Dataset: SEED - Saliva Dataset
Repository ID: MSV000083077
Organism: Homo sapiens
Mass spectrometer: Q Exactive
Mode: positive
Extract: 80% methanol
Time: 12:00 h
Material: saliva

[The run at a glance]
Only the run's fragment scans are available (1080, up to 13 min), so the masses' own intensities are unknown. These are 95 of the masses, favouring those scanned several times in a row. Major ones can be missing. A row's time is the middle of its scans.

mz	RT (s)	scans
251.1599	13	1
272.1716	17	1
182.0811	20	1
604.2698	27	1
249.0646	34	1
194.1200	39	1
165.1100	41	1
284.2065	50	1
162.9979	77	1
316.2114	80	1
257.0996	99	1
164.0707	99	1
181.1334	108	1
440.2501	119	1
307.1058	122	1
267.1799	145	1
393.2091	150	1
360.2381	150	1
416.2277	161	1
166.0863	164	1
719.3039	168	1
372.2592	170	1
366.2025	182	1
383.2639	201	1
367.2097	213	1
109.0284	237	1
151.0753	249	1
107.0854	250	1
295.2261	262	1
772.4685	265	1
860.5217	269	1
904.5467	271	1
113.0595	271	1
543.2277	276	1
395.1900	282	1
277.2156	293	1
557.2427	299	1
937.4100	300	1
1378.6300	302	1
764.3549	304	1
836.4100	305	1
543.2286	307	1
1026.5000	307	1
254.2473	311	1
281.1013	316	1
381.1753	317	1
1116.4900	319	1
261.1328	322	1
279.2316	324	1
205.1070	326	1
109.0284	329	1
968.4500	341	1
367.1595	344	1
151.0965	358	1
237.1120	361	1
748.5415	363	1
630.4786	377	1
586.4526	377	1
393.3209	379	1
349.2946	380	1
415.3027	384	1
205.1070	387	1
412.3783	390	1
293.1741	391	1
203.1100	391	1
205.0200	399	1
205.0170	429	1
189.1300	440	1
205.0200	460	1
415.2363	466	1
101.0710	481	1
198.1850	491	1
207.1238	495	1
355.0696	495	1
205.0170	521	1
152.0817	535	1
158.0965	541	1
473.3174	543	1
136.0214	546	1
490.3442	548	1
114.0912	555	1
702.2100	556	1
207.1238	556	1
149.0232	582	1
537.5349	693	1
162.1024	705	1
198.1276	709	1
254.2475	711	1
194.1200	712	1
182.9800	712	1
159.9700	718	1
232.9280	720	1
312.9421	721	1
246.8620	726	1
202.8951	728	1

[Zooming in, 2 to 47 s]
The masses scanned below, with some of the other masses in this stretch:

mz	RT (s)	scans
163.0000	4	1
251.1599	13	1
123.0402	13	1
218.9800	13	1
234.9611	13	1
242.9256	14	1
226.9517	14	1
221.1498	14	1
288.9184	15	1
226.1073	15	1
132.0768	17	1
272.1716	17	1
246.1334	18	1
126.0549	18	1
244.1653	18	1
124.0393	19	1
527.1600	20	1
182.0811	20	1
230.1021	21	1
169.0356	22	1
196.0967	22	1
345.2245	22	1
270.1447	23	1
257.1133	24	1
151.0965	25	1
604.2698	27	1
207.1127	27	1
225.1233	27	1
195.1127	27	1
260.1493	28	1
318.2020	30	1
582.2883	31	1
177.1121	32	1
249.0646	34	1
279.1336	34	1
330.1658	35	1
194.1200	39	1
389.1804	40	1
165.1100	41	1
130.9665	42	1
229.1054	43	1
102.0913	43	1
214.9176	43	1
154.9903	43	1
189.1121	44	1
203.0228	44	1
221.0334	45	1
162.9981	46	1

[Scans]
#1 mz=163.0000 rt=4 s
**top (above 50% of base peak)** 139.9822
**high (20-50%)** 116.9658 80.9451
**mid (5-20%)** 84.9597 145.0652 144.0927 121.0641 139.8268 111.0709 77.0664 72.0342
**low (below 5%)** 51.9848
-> Likely inorganic or metal-containing ion.

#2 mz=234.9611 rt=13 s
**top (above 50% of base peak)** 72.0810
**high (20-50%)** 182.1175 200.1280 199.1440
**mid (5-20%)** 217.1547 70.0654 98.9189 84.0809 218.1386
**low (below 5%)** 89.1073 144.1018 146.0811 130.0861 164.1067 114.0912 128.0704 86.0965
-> Likely inorganic or metal-containing ion. This scan alone may not settle the call.

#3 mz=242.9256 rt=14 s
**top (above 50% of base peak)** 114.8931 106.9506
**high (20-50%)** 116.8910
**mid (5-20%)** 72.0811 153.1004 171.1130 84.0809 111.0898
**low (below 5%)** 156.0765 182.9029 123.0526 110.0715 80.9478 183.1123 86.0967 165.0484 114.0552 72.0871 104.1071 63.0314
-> Likely inorganic or metal-containing ion.

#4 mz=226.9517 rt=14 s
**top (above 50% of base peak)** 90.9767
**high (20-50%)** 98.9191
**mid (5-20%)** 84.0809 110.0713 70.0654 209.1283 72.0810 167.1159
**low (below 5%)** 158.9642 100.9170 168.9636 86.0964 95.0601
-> Likely salt cluster ion.

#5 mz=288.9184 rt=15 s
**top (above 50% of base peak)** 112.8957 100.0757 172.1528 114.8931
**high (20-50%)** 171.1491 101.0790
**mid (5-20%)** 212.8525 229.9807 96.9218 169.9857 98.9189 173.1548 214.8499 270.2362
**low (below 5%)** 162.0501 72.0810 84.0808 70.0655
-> Likely inorganic or metal-containing ion.

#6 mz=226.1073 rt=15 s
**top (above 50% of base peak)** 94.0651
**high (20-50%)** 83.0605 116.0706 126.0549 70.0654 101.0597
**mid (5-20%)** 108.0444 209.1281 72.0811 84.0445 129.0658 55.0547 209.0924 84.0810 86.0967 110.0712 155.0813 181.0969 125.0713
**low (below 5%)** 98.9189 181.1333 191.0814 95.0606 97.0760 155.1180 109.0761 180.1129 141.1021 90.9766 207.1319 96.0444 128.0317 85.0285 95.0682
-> Ion formula probably C11H16NO4+.
Peaks: 55.0547 C4H7+ | 70.0654 C4H8N+ | 72.0811 C4H10N+ | 84.0445 C4H6NO+ | 84.0810 C5H10N+ | 86.0967 C5H12N+ | 94.0651 C6H8N+ | 101.0597 C5H9O2+ | 108.0444 C6H6NO+ | 116.0706 C5H10NO2+ | 126.0549 C6H8NO2+

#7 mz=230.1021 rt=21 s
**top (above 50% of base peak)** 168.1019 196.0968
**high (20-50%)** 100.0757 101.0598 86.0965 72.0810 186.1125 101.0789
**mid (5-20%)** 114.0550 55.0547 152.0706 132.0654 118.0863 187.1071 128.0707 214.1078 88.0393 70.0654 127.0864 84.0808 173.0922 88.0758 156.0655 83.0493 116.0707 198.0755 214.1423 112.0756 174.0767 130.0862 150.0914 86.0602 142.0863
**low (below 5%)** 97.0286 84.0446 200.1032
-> Ion C10H16NO5+, likely [M+H]+ of C10H15NO5; structure open.
Candidates for C10H15NO5 [M+H]+, with the chance of each: CC(C)(CN1C(=O)CCCC1=O)OC(=O)O 0.07 | CC1(C)OC(=O)C(C=NCCCO)C(=O)O1 0.06 | none of these 0.87
Peaks: 55.0547 C4H7+ | 70.0654 C4H8N+ | 72.0810 C4H10N+ | 83.0493 C5H7O+ | 84.0446 C4H6NO+ | 84.0808 C5H10N+ | 86.0602 C4H8NO+ | 86.0965 C5H12N+ | 88.0393 C3H6NO2+ | 88.0758 C4H10NO+ | 97.0286 C5H5O2+ | 100.0757 C5H10NO+ | 101.0598 C5H9O2+ | 112.0756 C6H10NO+ | 114.0550 C5H8NO2+ | 116.0707 C5H10NO2+ | 118.0863 C5H12NO2+ | 128.0707 C6H10NO2+ | 130.0862 C6H12NO2+ | 132.0654 C5H10NO3+ loss of C5H6O2 | 142.0863 C7H12NO2+ loss of C3H4O3 | 150.0914 C9H12NO+ loss of CH4O4 | 152.0706 C8H10NO2+ loss of C2H6O3 | 156.0655 C7H10NO3+ loss of C3H6O2 | 168.1019 C9H14NO2+ loss of CH2O3 | 174.0767 C7H12NO4+ loss of C3H4O | 186.1125 C9H16NO3+ loss of CO2 | 198.0755 C9H12NO4+ loss of CH4O

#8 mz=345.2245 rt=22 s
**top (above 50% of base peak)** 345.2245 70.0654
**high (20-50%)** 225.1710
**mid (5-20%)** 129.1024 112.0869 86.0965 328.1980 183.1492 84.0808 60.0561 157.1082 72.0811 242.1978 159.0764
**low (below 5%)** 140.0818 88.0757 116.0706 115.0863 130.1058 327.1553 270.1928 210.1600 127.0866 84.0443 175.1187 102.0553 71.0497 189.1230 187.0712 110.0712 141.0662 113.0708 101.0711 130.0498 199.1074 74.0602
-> Tentatively Arg-Leu-Gly, CC(C)CC(NC(=O)C(N)CCCN=C(N)N)C(=O)NCC(=O)O or a related isomer (C14H28N6O4, [M+H]+). Class: Polypeptides.
Candidates for C14H28N6O4 [M+H]+, with the chance of each: Arg-Leu-Gly, CC(C)CC(NC(=O)C(N)CCCN=C(N)N)C(=O)NCC(=O)O 0.19 | Arg-Ile-Gly, CCC(C)C(NC(=O)C(N)CCCN=C(N)N)C(=O)NCC(=O)O 0.08 | none of these 0.73
Peaks: 70.0654 C4H8N+ | 71.0497 C4H7O+ | 72.0811 C4H10N+ | 84.0443 C4H6NO+ | 84.0808 C5H10N+ | 86.0965 C5H12N+ | 88.0757 C4H10NO+ | 102.0553 C4H8NO2+ | 112.0869 C5H10N3+ | 115.0863 C5H11N2O+ | 116.0706 C5H10NO2+ | 127.0866 C6H11N2O+ | 129.1024 C6H13N2O+ | 140.0818 C6H10N3O+ | 157.1082 C6H13N4O+ | 159.0764 C6H11N2O3+ | 175.1187 C6H15N4O2+ | 183.1492 C10H19N2O+ | 210.1600 C11H20N3O+ | 225.1710 C11H21N4O+ | 242.1978 C11H24N5O+ | 270.1928 C12H24N5O2+ loss of C2H5NO2 | 328.1980 C14H26N5O4+ loss of NH3 | 345.2245 C14H29N6O4+ (precursor)

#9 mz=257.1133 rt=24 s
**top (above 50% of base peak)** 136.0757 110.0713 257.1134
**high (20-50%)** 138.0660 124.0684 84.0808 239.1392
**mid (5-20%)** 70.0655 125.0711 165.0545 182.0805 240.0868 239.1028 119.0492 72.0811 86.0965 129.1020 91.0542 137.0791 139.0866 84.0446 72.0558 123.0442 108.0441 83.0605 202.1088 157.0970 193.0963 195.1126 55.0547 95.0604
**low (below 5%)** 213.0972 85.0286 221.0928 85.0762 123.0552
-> Ion formula probably C11H17N2O5+. Class: Carboxylic acids and derivatives.
Candidates for C11H13NO5 [M+NH4]+, with the chance of each: O=C(CO)NC(Cc1ccc(O)cc1)C(=O)O 0.26 | none of these 0.74
Peaks: 55.0547 C4H7+ | 70.0655 C4H8N+ | 72.0811 C4H10N+ | 83.0605 C4H7N2+ | 84.0446 C4H6NO+ | 84.0808 C5H10N+ | 85.0286 C4H5O2+ | 85.0762 C4H9N2+ | 86.0965 C5H12N+ | 91.0542 C7H7+ | 95.0604 C5H7N2+ | 108.0441 C6H6NO+ | 119.0492 C8H7O+ | 123.0442 C7H7O2+ | 125.0711 C6H9N2O+ | 129.1020 C6H13N2O+ | 136.0757 C8H10NO+ | 139.0866 C7H11N2O+ | 157.0970 C7H13N2O2+ | 165.0545 C9H9O3+ loss of C2H8N2O2 | 182.0805 C9H12NO3+ loss of C2H5NO2 | 193.0963 C10H13N2O2+ loss of CH2O2 + H2O | 195.1126 C10H15N2O2+ loss of CH2O3 | 221.0928 C11H13N2O3+ loss of 2 H2O | 239.1028 C11H15N2O4+ loss of H2O | 240.0868 C11H14NO5+ loss of NH3 | 257.1134 C11H17N2O5+ (precursor)

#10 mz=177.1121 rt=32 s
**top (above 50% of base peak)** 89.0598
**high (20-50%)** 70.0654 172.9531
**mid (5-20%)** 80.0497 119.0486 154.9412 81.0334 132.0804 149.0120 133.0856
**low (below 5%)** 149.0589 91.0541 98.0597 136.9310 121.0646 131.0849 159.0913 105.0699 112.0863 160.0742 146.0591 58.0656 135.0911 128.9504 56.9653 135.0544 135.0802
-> Possibly a dimer of the ion at 89.0598. Low-mass fragments fit 133.0856 C6H13O3+, 132.0804 C9H10N+, 89.0598 C4H9O2+, 80.0497 C5H6N+, 70.0654 C4H8N+. No formula scored well. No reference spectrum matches.

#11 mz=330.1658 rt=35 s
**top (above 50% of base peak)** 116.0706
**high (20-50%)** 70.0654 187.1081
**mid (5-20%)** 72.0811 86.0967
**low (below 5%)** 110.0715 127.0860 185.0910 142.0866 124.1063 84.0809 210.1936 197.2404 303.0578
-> Tentatively Asp-Val-Pro, CC(C)C(NC(=O)C(N)CC(=O)O)C(=O)N1CCCC1C(=O)O or a related isomer (C14H23N3O6, [M+H]+). Class: Carboxylic acids and derivatives.
Peaks: 70.0654 C4H8N+ | 72.0811 C4H10N+ | 86.0967 C5H12N+ | 110.0715 C5H8N3+ | 116.0706 C5H10NO2+ | 127.0860 C6H11N2O+ | 187.1081 C8H15N2O3+

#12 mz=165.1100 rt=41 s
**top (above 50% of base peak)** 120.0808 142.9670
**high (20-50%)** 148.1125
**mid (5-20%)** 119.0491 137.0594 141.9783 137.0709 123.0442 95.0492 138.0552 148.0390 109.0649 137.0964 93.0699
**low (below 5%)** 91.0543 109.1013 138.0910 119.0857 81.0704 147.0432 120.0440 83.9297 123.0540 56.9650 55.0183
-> No formula scored well. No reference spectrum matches.

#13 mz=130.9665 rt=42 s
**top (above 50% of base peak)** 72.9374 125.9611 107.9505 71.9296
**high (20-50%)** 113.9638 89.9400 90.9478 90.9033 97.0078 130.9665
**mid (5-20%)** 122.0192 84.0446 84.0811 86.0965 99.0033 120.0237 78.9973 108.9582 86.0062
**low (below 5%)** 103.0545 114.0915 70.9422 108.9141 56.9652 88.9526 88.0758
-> Probably not a sample metabolite as such: iron adduct ion, FeC2H5NO2+.

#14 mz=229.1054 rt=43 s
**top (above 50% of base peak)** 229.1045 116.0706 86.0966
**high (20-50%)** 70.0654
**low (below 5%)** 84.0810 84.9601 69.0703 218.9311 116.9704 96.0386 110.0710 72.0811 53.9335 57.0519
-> Low-mass fragments fit 86.0966 C5H12N+, 84.0810 C5H10N+, 70.0654 C4H8N+, 69.0703 C5H9+. No formula scored well. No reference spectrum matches.

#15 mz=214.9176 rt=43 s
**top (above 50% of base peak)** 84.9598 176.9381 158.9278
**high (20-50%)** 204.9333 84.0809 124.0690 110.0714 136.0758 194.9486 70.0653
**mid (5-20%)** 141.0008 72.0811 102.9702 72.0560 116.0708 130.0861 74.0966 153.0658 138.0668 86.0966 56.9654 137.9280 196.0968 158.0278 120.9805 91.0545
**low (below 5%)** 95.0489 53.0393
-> Likely inorganic or metal-containing ion.

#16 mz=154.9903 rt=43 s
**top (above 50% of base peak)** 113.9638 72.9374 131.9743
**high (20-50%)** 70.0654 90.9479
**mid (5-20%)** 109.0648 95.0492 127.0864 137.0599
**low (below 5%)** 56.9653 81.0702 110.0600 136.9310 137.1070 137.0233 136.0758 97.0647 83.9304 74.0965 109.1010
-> Probably not a sample metabolite as such: iron adduct ion, FeC4H7N2O+.

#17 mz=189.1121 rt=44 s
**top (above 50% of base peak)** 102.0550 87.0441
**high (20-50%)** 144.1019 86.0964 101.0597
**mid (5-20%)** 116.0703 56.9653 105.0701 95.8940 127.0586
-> Low-mass fragments fit 144.1019 C7H14NO2+, 116.0703 C5H10NO2+, 101.0597 C5H9O2+, 87.0441 C4H7O2+, 86.0964 C5H12N+. No formula scored well. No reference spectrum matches.

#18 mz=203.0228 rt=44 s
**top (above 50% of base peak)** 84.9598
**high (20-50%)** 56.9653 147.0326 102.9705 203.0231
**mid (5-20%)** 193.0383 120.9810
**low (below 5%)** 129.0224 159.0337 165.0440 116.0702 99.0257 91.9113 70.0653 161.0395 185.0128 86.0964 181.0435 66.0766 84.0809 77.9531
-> Probably not a sample metabolite as such: calcium adduct ion, CaC6H11O5+.

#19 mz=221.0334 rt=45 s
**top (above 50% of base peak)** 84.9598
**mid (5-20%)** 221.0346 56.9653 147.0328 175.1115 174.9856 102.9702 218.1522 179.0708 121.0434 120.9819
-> Likely inorganic or metal-containing ion.

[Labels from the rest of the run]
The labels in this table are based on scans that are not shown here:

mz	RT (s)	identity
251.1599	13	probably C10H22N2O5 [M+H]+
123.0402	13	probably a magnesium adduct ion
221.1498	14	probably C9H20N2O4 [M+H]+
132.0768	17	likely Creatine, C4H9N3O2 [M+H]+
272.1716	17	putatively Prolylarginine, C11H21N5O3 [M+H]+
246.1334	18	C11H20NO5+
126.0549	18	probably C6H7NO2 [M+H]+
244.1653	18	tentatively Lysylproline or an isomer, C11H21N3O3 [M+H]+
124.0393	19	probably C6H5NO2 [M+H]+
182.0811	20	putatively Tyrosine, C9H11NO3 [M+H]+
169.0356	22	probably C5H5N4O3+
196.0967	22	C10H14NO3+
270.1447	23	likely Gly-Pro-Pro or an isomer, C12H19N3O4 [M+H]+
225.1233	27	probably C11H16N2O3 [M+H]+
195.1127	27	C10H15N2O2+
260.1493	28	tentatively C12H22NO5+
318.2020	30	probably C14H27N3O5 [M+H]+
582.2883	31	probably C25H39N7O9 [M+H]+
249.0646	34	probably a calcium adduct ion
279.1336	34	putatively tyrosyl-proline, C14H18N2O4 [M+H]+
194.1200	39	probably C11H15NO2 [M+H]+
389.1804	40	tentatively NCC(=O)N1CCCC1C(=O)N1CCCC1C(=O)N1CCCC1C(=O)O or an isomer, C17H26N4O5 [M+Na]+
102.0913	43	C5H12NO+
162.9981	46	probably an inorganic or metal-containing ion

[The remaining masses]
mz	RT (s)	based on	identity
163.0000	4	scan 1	probably an inorganic or metal-containing ion
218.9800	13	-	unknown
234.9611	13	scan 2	probably an inorganic or metal-containing ion
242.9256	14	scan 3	probably an inorganic or metal-containing ion
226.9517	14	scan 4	probably a salt cluster ion
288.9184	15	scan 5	probably an inorganic or metal-containing ion
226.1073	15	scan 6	tentatively C11H16NO4+
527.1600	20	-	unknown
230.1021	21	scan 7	probably C10H15NO5 [M+H]+
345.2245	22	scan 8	tentatively Arg-Leu-Gly or an isomer, C14H28N6O4 [M+H]+
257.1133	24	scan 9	tentatively C11H17N2O5+
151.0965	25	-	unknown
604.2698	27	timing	probably [M+Na]+ of the molecule that gives 582.2883 (C25H39N7O9)
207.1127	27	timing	probably [M+H-H2O]+ of the molecule that gives 225.1233 (C11H16N2O3)
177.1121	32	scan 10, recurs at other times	unknown (perhaps background, or a peak's tail)
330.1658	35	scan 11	tentatively Asp-Val-Pro or an isomer, C14H23N3O6 [M+H]+
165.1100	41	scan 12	unknown
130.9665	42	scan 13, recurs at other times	probably an iron adduct ion (perhaps background, or a peak's tail)
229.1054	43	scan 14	unknown
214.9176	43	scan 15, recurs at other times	probably an inorganic or metal-containing ion (perhaps background, or a peak's tail)
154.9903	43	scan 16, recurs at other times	probably an iron adduct ion (perhaps background, or a peak's tail)
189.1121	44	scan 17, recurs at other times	unknown (perhaps background, or a peak's tail)
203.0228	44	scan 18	probably a calcium adduct ion
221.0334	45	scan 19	probably an inorganic or metal-containing ion

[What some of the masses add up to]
- At 27 s, 2 masses probably come from one molecule, C11H16N2O3: 225.1233 [M+H]+ and 207.1127 [M+H-H2O]+.
- At 31 s, 2 masses probably come from one molecule, C25H39N7O9: 582.2883 [M+H]+ and 604.2698 [M+Na]+.